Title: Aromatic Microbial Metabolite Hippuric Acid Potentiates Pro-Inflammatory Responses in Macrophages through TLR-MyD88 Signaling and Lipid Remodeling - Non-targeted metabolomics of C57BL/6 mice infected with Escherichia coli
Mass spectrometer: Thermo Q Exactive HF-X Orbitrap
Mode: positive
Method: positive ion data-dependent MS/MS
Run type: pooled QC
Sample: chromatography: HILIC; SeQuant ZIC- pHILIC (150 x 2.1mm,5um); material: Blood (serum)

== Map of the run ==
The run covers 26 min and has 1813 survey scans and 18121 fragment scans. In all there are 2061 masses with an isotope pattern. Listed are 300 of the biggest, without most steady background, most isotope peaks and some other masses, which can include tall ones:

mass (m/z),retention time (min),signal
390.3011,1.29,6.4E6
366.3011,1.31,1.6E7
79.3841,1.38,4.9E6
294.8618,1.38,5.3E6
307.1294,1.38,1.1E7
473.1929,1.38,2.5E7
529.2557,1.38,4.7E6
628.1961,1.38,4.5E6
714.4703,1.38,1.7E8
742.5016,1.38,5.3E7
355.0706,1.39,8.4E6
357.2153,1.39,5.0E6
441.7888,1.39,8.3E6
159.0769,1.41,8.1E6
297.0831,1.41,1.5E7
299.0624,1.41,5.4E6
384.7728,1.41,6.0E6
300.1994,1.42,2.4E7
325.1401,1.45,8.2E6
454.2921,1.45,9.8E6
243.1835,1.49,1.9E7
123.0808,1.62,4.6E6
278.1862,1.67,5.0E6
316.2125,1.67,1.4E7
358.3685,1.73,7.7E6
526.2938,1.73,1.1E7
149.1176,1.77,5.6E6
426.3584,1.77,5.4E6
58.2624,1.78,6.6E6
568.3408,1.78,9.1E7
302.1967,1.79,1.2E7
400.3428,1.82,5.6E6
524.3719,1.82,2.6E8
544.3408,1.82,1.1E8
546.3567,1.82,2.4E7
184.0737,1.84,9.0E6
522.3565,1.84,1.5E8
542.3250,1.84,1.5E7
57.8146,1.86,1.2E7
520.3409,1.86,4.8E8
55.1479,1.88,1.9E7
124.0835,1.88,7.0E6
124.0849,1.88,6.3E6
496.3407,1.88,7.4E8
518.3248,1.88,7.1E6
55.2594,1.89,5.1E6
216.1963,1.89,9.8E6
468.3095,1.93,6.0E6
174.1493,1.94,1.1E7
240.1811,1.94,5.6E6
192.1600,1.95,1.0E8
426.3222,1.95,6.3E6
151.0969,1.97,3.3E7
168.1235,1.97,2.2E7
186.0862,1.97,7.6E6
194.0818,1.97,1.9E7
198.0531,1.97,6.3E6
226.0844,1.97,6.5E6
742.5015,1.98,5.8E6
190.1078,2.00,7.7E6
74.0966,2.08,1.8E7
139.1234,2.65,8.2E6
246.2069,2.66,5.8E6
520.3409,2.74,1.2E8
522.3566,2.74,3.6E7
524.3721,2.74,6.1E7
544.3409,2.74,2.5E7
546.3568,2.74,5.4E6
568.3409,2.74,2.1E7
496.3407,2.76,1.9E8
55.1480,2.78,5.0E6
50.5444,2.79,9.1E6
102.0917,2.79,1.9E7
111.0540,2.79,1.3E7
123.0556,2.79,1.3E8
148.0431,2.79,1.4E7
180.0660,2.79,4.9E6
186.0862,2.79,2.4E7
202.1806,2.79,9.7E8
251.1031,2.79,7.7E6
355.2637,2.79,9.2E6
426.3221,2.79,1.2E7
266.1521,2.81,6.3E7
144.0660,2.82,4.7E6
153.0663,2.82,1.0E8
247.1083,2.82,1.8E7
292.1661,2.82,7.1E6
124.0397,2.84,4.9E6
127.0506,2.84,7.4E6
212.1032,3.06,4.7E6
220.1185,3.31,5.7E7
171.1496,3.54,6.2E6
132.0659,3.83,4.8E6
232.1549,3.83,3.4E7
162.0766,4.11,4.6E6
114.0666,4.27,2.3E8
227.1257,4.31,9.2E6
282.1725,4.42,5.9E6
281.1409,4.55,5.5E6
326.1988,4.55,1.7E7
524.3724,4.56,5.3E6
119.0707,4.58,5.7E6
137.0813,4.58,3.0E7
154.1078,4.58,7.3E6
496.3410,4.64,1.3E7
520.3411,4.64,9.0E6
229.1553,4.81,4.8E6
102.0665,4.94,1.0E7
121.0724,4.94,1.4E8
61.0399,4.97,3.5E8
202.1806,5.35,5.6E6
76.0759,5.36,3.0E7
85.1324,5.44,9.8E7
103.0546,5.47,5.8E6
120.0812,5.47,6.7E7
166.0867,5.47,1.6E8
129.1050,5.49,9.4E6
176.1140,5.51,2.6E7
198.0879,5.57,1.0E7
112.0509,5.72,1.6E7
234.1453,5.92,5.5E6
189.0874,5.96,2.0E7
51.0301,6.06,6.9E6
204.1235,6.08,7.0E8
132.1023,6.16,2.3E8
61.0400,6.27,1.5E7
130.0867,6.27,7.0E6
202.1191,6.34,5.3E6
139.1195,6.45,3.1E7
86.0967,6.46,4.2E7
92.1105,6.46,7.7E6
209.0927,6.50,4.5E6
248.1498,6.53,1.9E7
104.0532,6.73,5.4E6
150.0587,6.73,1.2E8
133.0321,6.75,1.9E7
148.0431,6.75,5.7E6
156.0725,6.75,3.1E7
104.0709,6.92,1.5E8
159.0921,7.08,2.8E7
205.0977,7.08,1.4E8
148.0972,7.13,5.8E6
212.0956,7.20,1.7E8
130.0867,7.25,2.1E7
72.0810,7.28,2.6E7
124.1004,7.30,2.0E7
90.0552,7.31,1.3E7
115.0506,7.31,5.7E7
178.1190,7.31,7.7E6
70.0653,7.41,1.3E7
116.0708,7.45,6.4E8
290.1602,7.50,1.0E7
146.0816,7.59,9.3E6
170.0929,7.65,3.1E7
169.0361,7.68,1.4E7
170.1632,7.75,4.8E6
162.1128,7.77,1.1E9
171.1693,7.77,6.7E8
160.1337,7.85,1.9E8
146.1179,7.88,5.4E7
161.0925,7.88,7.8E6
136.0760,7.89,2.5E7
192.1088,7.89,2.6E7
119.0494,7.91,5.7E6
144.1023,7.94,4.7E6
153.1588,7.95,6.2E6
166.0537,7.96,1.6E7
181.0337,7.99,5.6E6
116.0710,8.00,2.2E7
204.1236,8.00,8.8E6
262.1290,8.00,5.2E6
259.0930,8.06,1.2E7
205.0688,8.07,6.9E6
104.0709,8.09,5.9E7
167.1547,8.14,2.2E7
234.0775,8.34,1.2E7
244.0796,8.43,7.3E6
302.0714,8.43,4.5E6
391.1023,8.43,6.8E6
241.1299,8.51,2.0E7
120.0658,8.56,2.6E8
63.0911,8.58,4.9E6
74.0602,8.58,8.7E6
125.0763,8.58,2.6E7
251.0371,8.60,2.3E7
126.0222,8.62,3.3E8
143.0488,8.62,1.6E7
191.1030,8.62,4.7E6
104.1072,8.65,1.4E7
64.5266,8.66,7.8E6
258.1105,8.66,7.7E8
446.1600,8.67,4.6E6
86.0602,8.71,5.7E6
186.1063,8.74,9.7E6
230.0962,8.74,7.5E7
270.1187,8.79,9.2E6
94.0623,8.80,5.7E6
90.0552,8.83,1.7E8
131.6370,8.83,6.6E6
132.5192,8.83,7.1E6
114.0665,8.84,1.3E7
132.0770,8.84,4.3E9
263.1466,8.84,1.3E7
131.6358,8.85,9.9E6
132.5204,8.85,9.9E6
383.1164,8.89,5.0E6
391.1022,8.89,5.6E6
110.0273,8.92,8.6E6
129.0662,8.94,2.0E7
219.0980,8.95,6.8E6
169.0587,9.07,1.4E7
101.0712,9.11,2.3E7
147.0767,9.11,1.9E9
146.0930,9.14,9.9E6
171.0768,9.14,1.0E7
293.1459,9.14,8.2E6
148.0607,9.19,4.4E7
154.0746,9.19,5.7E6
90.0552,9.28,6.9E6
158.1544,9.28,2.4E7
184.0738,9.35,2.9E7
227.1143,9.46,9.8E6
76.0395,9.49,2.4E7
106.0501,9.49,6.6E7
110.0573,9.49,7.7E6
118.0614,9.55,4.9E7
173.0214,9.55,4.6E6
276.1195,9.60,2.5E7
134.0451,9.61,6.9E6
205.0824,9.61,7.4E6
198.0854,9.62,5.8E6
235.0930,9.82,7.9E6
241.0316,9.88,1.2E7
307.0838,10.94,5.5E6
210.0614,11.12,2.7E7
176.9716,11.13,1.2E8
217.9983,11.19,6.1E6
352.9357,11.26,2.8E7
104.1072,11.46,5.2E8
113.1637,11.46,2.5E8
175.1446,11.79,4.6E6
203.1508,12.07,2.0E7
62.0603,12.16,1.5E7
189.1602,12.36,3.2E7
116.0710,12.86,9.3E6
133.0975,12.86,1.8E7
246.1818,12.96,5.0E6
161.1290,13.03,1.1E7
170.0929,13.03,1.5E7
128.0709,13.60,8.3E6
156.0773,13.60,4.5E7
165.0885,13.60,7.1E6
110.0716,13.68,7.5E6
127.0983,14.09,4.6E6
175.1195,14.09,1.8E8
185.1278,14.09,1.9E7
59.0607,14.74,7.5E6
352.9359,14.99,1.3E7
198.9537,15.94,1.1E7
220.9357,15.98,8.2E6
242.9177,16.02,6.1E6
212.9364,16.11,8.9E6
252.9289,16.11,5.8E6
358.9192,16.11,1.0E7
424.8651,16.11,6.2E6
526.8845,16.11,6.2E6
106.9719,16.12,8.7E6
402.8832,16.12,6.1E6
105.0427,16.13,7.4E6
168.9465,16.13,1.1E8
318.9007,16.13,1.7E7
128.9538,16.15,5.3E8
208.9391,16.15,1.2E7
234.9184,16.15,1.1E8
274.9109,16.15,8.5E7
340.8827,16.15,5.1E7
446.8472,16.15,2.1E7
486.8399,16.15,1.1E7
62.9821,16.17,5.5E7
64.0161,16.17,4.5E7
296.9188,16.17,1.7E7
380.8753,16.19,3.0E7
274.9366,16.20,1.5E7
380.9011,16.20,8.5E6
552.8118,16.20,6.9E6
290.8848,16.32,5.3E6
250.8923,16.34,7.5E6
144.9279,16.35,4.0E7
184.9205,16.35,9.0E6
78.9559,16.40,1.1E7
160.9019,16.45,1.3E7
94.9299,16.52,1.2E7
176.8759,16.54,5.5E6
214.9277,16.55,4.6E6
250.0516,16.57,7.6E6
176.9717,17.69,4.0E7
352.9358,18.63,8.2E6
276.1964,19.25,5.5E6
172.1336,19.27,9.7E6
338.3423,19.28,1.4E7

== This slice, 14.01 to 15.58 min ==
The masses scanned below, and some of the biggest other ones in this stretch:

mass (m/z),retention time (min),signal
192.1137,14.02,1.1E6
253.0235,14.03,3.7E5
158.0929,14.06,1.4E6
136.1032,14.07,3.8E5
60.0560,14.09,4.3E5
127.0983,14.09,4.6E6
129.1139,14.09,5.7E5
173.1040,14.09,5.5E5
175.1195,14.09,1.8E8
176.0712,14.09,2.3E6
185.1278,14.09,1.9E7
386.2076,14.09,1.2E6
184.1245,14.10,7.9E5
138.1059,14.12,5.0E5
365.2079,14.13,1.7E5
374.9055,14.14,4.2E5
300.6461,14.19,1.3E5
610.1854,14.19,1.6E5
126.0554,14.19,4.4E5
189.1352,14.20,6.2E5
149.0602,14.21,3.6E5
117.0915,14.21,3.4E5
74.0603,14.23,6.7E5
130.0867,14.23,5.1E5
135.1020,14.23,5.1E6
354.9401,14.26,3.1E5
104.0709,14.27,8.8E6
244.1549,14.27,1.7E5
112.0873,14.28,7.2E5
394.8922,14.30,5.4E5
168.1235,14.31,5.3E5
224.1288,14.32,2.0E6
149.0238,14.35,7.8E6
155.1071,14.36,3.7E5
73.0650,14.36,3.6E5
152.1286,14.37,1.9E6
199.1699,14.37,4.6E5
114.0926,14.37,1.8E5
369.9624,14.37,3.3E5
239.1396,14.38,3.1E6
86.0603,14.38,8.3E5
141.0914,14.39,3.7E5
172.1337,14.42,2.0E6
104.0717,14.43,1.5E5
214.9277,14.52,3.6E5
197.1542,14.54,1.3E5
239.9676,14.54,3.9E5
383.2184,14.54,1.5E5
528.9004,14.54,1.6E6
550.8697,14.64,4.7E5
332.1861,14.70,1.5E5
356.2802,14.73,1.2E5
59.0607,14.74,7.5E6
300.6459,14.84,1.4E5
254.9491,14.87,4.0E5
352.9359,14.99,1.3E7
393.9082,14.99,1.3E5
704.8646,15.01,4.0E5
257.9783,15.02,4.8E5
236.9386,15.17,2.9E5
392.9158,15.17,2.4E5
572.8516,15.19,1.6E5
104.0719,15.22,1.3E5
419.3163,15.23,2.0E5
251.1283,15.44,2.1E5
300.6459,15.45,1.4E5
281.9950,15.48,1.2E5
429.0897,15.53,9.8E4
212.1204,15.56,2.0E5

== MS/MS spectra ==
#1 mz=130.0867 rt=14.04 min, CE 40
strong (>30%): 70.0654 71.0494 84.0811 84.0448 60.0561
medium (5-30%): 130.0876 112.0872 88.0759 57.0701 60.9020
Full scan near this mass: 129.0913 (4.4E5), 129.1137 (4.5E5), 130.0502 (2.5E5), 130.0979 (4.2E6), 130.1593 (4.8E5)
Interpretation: Ion C6H12NO2+, likely [M+H]+ of C6H11NO2; structure open. (p = 0.75) The spectrum may be mixed.
Possible structures for C6H11NO2 [M+H]+ (probability): 4-Acetamidobutanal, CC(=O)NCCCC=O 17%; not listed 83%
Fragment ions: m/z 57.0701 C4H9+; m/z 70.0654 C4H8N+; m/z 71.0494 C4H7O+; m/z 84.0448 C4H6NO+; m/z 84.0811 C5H10N+; m/z 88.0759 C4H10NO+; m/z 130.0876 C6H12NO2+ (precursor)

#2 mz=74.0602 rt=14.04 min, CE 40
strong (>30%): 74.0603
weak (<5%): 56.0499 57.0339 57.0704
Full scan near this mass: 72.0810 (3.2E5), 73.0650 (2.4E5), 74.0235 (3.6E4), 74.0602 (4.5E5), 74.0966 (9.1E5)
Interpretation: Ion C3H8NO+, likely [M+H]+ of C3H7NO; structure open. (p = 0.91) The spectrum may be mixed.
Possible structures for C3H7NO [M+H]+ (probability): Aminoacetone, CC(=O)CN 32%; not listed 68%
Fragment ions: m/z 56.0499 C3H6N+; m/z 57.0339 C3H5O+; m/z 74.0603 C3H8NO+ (precursor)

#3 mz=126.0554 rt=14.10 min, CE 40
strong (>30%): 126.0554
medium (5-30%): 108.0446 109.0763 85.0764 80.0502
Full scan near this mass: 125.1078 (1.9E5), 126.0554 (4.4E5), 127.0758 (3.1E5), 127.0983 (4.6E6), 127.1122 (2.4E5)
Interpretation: Ion formula C6H8NO2+; adduct and structure open. (p = 0.97).
Fragment ions: m/z 80.0502 C5H6N+; m/z 108.0446 C6H6NO+; m/z 126.0554 C6H8NO2+ (precursor)

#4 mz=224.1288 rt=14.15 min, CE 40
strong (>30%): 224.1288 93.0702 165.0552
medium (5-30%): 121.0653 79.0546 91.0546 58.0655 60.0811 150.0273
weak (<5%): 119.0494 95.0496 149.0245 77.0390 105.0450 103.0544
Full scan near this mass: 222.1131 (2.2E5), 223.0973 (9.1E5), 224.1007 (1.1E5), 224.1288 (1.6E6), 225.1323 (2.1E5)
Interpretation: Ion formula C12H18NO3+; adduct and structure open. (p = 1.00).
Possible structures for C12H18NO3 [M]+ (probability): tyrosine betaine, C[N+](C)(C)C(Cc1ccc(O)cc1)C(=O)O 10%; C[N+](C)(C)CC(OC(=O)O)c1ccccc1 (in silico) 5%; not listed 85%
Fragment ions: m/z 58.0655 C3H8N+; m/z 60.0811 C3H10N+; m/z 79.0546 C6H7+; m/z 91.0546 C7H7+; m/z 93.0702 C7H9+; m/z 95.0496 C6H7O+; m/z 119.0494 C8H7O+; m/z 121.0653 C8H9O+; m/z 165.0552 C9H9O3+; m/z 224.1288 C12H18NO3+ (precursor)

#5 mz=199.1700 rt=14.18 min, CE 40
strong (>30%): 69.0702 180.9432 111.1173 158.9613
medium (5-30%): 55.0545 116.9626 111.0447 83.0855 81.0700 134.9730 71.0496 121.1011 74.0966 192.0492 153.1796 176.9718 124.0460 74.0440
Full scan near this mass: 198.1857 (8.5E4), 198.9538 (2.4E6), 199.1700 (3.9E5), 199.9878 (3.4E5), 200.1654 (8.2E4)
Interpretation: Ion formula C12H23O2+; adduct and structure open. (p = 0.97).
Fragment ions: m/z 55.0545 C4H7+; m/z 69.0702 C5H9+; m/z 71.0496 C4H7O+; m/z 81.0700 C6H9+; m/z 83.0855 C6H11+; m/z 111.1173 C8H15+; m/z 121.1011 C9H13+

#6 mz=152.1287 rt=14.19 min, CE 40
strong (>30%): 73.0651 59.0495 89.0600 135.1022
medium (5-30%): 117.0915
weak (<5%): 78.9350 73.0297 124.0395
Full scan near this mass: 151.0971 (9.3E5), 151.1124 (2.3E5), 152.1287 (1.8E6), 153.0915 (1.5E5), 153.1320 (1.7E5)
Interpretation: Ion C6H18NO3+, likely [M+NH4]+ of C6H14O3; structure open. (p = 0.97). Likely class: Organooxygen compounds.
Possible structures for C6H14O3 [M+NH4]+ (probability): 2-(2-Ethoxyethoxy)ethanol, CCOCCOCCO 60%; not listed 40%
Fragment ions: m/z 59.0495 C3H7O+; m/z 73.0651 C4H9O+; m/z 89.0600 C4H9O2+; m/z 117.0915 C6H13O2+; m/z 135.1022 C6H15O3+

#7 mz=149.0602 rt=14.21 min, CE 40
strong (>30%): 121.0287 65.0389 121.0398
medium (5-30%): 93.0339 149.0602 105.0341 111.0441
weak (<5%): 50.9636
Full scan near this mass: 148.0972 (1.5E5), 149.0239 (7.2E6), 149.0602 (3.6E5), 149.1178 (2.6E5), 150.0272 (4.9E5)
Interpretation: Ion formula C9H9O2+; adduct and structure open. (p = 1.00).
Possible structures for C9H10O3 [M+H-H2O]+ (probability): Ethyl salicylate, CCOC(=O)c1ccccc1O 20%; 2-Ethoxybenzoic acid, CCOc1ccccc1C(=O)O 3%; not listed 77%
Fragment ions: m/z 65.0389 C5H5+; m/z 93.0339 C6H5O+; m/z 105.0341 C7H5O+; m/z 111.0441 C6H7O2+; m/z 121.0287 C7H5O2+; m/z 149.0602 C9H9O2+ (precursor)

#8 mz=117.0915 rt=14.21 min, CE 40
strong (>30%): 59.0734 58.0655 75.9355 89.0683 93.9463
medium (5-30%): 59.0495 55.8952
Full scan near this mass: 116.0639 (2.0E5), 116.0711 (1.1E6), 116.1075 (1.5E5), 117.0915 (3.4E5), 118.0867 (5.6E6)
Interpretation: Ion formula probably C6H13O2+. Possibly formed in the source. Much of the strong signal is not assigned to this ion.

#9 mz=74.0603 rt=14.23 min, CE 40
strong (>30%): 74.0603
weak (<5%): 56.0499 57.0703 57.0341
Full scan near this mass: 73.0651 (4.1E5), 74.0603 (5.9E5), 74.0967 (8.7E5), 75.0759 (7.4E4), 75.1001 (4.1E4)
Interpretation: Ion C3H8NO+, likely [M+H]+ of C3H7NO; structure open. (p = 0.90) The spectrum may be mixed.
Possible structures for C3H7NO [M+H]+ (probability): Aminoacetone, CC(=O)CN 32%; not listed 68%
Fragment ions: m/z 56.0499 C3H6N+; m/z 57.0341 C3H5O+; m/z 74.0603 C3H8NO+ (precursor)

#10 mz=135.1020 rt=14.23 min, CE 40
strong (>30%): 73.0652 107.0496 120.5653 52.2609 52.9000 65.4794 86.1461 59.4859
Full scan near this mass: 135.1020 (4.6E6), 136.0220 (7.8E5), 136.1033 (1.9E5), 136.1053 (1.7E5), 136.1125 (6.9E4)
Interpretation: Ion C6H15O3+, likely [M+H]+ of C6H14O3; structure open. Much of the strong signal is not assigned to this ion.

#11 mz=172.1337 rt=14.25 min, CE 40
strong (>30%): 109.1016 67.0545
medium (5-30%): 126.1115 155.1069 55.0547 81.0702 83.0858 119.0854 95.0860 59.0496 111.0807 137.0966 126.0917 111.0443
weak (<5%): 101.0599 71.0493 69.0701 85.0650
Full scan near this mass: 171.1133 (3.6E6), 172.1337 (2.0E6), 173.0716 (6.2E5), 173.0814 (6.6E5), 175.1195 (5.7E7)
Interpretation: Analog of FA 9:2; mass difference +17.0265, +H3N. Ion formula C9H18NO2+. The formula is firmer than the structure.
Fragment ions: m/z 55.0547 C4H7+; m/z 59.0496 C3H7O+; m/z 67.0545 C5H7+; m/z 69.0701 C5H9+; m/z 71.0493 C4H7O+; m/z 81.0702 C6H9+; m/z 83.0858 C6H11+; m/z 85.0650 C5H9O+; m/z 95.0860 C7H11+; m/z 109.1016 C8H13+; m/z 111.0807 C7H11O+; m/z 119.0854 C9H11+; m/z 126.0917 C7H12NO+; m/z 137.0966 C9H13O+; m/z 155.1069 C9H15O2+

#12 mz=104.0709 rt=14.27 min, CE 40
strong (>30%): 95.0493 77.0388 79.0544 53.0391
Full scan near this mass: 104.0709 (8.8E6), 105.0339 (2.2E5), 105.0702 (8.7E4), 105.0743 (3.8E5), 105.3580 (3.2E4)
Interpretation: Ion formula probably C4H10NO2+. Much of the strong signal is not assigned to this ion.

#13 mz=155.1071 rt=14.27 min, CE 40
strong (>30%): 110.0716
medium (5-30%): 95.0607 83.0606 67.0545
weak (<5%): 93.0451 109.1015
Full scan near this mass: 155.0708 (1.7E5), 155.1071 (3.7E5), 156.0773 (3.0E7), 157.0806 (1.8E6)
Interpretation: Ion formula C9H15O2+; adduct and structure open. This scan alone may not settle the call.

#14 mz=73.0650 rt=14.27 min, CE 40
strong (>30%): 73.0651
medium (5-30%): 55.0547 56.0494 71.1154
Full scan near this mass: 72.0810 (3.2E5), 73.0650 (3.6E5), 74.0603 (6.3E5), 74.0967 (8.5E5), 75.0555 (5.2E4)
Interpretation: Ion C4H9O+, likely [M+H]+ of C4H8O; structure open.

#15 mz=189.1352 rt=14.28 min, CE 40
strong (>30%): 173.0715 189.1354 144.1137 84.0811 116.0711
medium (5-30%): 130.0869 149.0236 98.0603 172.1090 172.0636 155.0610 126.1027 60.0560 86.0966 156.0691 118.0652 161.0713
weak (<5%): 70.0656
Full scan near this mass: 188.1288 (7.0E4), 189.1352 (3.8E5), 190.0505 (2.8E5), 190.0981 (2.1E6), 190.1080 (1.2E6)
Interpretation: Ion formula C7H17N4O2+; adduct and structure open. (p = 1.00). Likely class: Carboxylic acids and derivatives.
Fragment ions: m/z 70.0656 C4H8N+; m/z 84.0811 C5H10N+; m/z 86.0966 C5H12N+; m/z 98.0603 C5H8NO+; m/z 116.0711 C5H10NO2+; m/z 126.1027 C6H12N3+; m/z 130.0869 C6H12NO2+; m/z 144.1137 C6H14N3O+; m/z 172.1090 C7H14N3O2+; m/z 189.1354 C7H17N4O2+ (precursor)

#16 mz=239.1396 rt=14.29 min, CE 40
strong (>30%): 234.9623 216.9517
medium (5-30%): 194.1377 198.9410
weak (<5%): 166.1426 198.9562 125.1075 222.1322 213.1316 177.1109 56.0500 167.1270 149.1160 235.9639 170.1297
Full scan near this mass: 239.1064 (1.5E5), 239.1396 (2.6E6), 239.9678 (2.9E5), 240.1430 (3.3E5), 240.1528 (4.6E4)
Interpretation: Ion formula probably C12H19N2O3+. This spectrum alone may not be enough to confirm it. Much of the strong signal is not assigned to this ion.

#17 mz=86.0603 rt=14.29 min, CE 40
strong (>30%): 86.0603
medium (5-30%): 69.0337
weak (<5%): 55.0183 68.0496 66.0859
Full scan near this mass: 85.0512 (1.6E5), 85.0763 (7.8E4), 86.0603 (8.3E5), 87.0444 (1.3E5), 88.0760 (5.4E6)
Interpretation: Ion C4H8NO+, likely [M+H]+ of C4H7NO; structure open. (p = 0.77).
Fragment ions: m/z 55.0183 C3H3O+; m/z 68.0496 C4H6N+; m/z 69.0337 C4H5O+; m/z 86.0603 C4H8NO+ (precursor)

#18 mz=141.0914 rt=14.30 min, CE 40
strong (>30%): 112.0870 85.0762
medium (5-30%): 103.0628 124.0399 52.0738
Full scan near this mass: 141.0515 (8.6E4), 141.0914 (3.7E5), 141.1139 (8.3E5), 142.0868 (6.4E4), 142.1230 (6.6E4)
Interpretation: Ion formula probably C8H13O2+. The spectrum may be mixed.

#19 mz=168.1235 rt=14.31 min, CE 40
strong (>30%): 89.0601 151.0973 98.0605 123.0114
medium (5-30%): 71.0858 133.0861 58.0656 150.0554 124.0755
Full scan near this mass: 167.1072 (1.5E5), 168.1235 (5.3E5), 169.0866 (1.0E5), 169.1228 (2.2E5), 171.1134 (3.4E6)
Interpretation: Ion formula C6H18NO4+; adduct and structure open. (p = 1.00).
Fragment ions: m/z 71.0858 C5H11+; m/z 89.0601 C4H9O2+; m/z 133.0861 C6H13O3+; m/z 151.0973 C6H15O4+

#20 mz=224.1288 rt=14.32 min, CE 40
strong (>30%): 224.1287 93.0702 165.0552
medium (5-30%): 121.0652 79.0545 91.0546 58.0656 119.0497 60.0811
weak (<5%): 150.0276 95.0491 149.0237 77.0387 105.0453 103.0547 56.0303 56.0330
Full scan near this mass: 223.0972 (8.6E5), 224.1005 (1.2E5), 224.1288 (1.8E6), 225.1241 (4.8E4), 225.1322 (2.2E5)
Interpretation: Ion formula C12H18NO3+; adduct and structure open. (p = 1.00).
Possible structures for C12H18NO3 [M]+ (probability): tyrosine betaine, C[N+](C)(C)C(Cc1ccc(O)cc1)C(=O)O 10%; C[N+](C)(C)CC(OC(=O)O)c1ccccc1 (in silico) 5%; not listed 85%
Fragment ions: m/z 58.0656 C3H8N+; m/z 60.0811 C3H10N+; m/z 79.0545 C6H7+; m/z 91.0546 C7H7+; m/z 93.0702 C7H9+; m/z 95.0491 C6H7O+; m/z 119.0497 C8H7O+; m/z 121.0652 C8H9O+; m/z 165.0552 C9H9O3+; m/z 224.1287 C12H18NO3+ (precursor)

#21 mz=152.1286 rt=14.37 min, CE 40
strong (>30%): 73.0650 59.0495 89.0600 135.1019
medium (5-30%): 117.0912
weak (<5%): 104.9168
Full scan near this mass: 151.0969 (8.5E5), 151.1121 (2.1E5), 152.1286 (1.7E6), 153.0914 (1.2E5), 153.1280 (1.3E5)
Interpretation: Ion C6H18NO3+, likely [M+NH4]+ of C6H14O3; structure open. (p = 0.97). Likely class: Organooxygen compounds.
Possible structures for C6H14O3 [M+NH4]+ (probability): 2-(2-Ethoxyethoxy)ethanol, CCOCCOCCO 60%; not listed 40%
Fragment ions: m/z 59.0495 C3H7O+; m/z 73.0650 C4H9O+; m/z 89.0600 C4H9O2+; m/z 117.0912 C6H13O2+; m/z 135.1019 C6H15O3+

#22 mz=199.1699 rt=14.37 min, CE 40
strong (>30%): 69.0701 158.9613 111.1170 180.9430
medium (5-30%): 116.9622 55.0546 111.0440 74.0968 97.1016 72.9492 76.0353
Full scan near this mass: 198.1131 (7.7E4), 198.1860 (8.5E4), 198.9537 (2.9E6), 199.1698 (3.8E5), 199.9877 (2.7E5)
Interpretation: Ion formula C12H23O2+; adduct and structure open. (p = 0.97).
Fragment ions: m/z 55.0546 C4H7+; m/z 69.0701 C5H9+; m/z 97.1016 C7H13+; m/z 111.1170 C8H15+

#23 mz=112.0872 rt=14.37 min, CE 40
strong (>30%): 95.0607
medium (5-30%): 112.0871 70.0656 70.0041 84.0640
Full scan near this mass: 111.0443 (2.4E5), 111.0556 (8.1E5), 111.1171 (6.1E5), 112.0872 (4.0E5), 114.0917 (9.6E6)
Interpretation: Ion formula C5H10N3+; adduct and structure open. Possibly formed in the source. (p = 1.00).
Fragment ions: m/z 70.0656 C4H8N+; m/z 95.0607 C5H7N2+; m/z 112.0871 C5H10N3+ (precursor)

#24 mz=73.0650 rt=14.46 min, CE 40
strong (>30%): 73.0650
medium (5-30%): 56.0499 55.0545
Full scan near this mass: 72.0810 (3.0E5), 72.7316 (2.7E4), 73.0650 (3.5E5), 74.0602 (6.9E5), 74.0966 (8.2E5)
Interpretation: Ion C4H9O+, likely [M+H]+ of C4H8O; structure open.

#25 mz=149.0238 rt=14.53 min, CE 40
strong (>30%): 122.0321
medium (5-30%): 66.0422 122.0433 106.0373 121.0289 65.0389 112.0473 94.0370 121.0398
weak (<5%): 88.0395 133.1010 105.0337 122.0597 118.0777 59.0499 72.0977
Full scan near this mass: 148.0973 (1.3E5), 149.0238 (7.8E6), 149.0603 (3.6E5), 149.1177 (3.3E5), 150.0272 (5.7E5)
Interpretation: Ion formula probably C8H5O3+. Much of the strong signal is not assigned to this ion.

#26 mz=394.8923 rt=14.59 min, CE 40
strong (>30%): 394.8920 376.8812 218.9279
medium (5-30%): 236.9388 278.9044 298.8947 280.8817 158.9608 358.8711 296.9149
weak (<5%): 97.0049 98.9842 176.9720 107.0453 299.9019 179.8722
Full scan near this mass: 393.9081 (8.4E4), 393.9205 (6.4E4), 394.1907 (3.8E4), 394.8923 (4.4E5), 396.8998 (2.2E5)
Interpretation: Likely inorganic or metal-containing ion. (p = 0.80)

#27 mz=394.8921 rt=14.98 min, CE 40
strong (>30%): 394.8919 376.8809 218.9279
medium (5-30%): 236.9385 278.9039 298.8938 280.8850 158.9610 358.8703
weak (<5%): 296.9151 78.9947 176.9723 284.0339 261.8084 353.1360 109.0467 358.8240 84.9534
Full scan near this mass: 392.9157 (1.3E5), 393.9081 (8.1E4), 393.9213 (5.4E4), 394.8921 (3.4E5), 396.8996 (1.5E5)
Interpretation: Likely inorganic or metal-containing ion. (p = 0.80)

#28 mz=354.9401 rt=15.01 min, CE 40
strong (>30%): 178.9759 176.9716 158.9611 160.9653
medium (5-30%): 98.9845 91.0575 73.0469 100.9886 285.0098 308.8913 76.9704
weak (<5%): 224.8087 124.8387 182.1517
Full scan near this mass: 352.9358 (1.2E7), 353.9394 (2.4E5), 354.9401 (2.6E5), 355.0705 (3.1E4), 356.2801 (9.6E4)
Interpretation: Likely inorganic or metal-containing ion. (p = 0.80)

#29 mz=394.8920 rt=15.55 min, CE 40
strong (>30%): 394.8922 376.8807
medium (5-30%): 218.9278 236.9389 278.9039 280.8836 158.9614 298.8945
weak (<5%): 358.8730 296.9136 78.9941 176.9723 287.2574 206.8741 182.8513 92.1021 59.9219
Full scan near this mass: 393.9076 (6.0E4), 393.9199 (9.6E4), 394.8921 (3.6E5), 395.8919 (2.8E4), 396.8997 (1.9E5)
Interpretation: Likely inorganic or metal-containing ion. (p = 0.80)

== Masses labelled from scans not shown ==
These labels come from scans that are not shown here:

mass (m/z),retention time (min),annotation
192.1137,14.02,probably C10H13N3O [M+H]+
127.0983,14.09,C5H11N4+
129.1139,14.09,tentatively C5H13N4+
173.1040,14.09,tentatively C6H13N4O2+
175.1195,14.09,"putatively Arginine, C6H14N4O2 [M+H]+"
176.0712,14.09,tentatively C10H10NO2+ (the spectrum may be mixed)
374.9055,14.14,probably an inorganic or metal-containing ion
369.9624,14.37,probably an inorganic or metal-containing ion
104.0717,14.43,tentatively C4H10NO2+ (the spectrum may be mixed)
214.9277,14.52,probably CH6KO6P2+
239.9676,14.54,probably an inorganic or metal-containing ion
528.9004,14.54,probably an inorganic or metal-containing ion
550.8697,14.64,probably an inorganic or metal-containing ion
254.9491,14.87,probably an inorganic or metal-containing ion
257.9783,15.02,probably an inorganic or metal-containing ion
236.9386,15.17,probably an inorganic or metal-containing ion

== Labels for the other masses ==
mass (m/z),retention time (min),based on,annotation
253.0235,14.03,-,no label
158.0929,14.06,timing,probably [M+H-NH3]+ of the molecule that gives 175.1195 (putatively Arginine)
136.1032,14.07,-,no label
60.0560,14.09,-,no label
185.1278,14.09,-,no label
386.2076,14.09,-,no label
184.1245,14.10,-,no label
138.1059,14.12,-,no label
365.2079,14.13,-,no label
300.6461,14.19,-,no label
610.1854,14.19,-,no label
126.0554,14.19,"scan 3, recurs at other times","C6H8NO2+ (perhaps background, or a peak's tail)"
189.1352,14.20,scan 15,C7H17N4O2+
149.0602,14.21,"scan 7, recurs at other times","C9H9O2+ (perhaps background, or a peak's tail)"
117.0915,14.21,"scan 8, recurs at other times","tentatively C6H13O2+ (the spectrum may be mixed) (perhaps background, or a peak's tail)"
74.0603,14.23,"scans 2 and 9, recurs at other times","probably C3H7NO [M+H]+ (the spectrum may be mixed) (perhaps background, or a peak's tail)"
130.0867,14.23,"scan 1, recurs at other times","probably C6H11NO2 [M+H]+ (the spectrum may be mixed) (perhaps background, or a peak's tail)"
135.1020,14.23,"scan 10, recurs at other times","probably C6H14O3 [M+H]+ (the spectrum may be mixed) (perhaps background, or a peak's tail)"
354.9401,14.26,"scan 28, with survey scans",probably an isotope peak of 352.9359
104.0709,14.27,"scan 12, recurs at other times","tentatively C4H10NO2+ (the spectrum may be mixed) (perhaps background, or a peak's tail)"
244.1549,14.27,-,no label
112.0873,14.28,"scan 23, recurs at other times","C5H10N3+ (perhaps background, or a peak's tail)"
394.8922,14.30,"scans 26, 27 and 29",probably an inorganic or metal-containing ion
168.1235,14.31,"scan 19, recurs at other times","C6H18NO4+ (perhaps background, or a peak's tail)"
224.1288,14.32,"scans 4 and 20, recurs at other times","C12H18NO3+ (perhaps background, or a peak's tail)"
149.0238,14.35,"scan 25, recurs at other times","tentatively C8H5O3+ (the spectrum may be mixed) (perhaps background, or a peak's tail)"
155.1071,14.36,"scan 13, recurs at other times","probably C9H15O2+ (perhaps background, or a peak's tail)"
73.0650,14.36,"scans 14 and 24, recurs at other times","probably C4H8O [M+H]+ (perhaps background, or a peak's tail)"
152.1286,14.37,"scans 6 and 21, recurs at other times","probably C6H14O3 [M+NH4]+ (perhaps background, or a peak's tail)"
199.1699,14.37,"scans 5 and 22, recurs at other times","C12H23O2+ (perhaps background, or a peak's tail)"
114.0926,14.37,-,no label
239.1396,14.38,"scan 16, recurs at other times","tentatively C12H19N2O3+ (the spectrum may be mixed) (perhaps background, or a peak's tail)"
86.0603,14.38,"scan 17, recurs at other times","probably C4H7NO [M+H]+ (perhaps background, or a peak's tail)"
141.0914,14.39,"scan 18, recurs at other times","tentatively C8H13O2+ (the spectrum may be mixed) (perhaps background, or a peak's tail)"
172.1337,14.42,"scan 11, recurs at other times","C9H18NO2+ (perhaps background, or a peak's tail)"
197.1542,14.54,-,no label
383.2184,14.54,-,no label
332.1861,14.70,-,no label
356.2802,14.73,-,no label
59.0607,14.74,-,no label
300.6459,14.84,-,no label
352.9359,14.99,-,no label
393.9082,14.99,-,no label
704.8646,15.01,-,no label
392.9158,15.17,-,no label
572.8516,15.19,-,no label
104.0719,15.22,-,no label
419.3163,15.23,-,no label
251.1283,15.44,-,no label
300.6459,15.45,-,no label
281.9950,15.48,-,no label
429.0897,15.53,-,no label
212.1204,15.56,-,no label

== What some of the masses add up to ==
- At 14.09 min, 2 masses probably come from one molecule, putatively Arginine (C6H14N4O2): 175.1195 [M+H]+ and 158.0929 [M+H-NH3]+.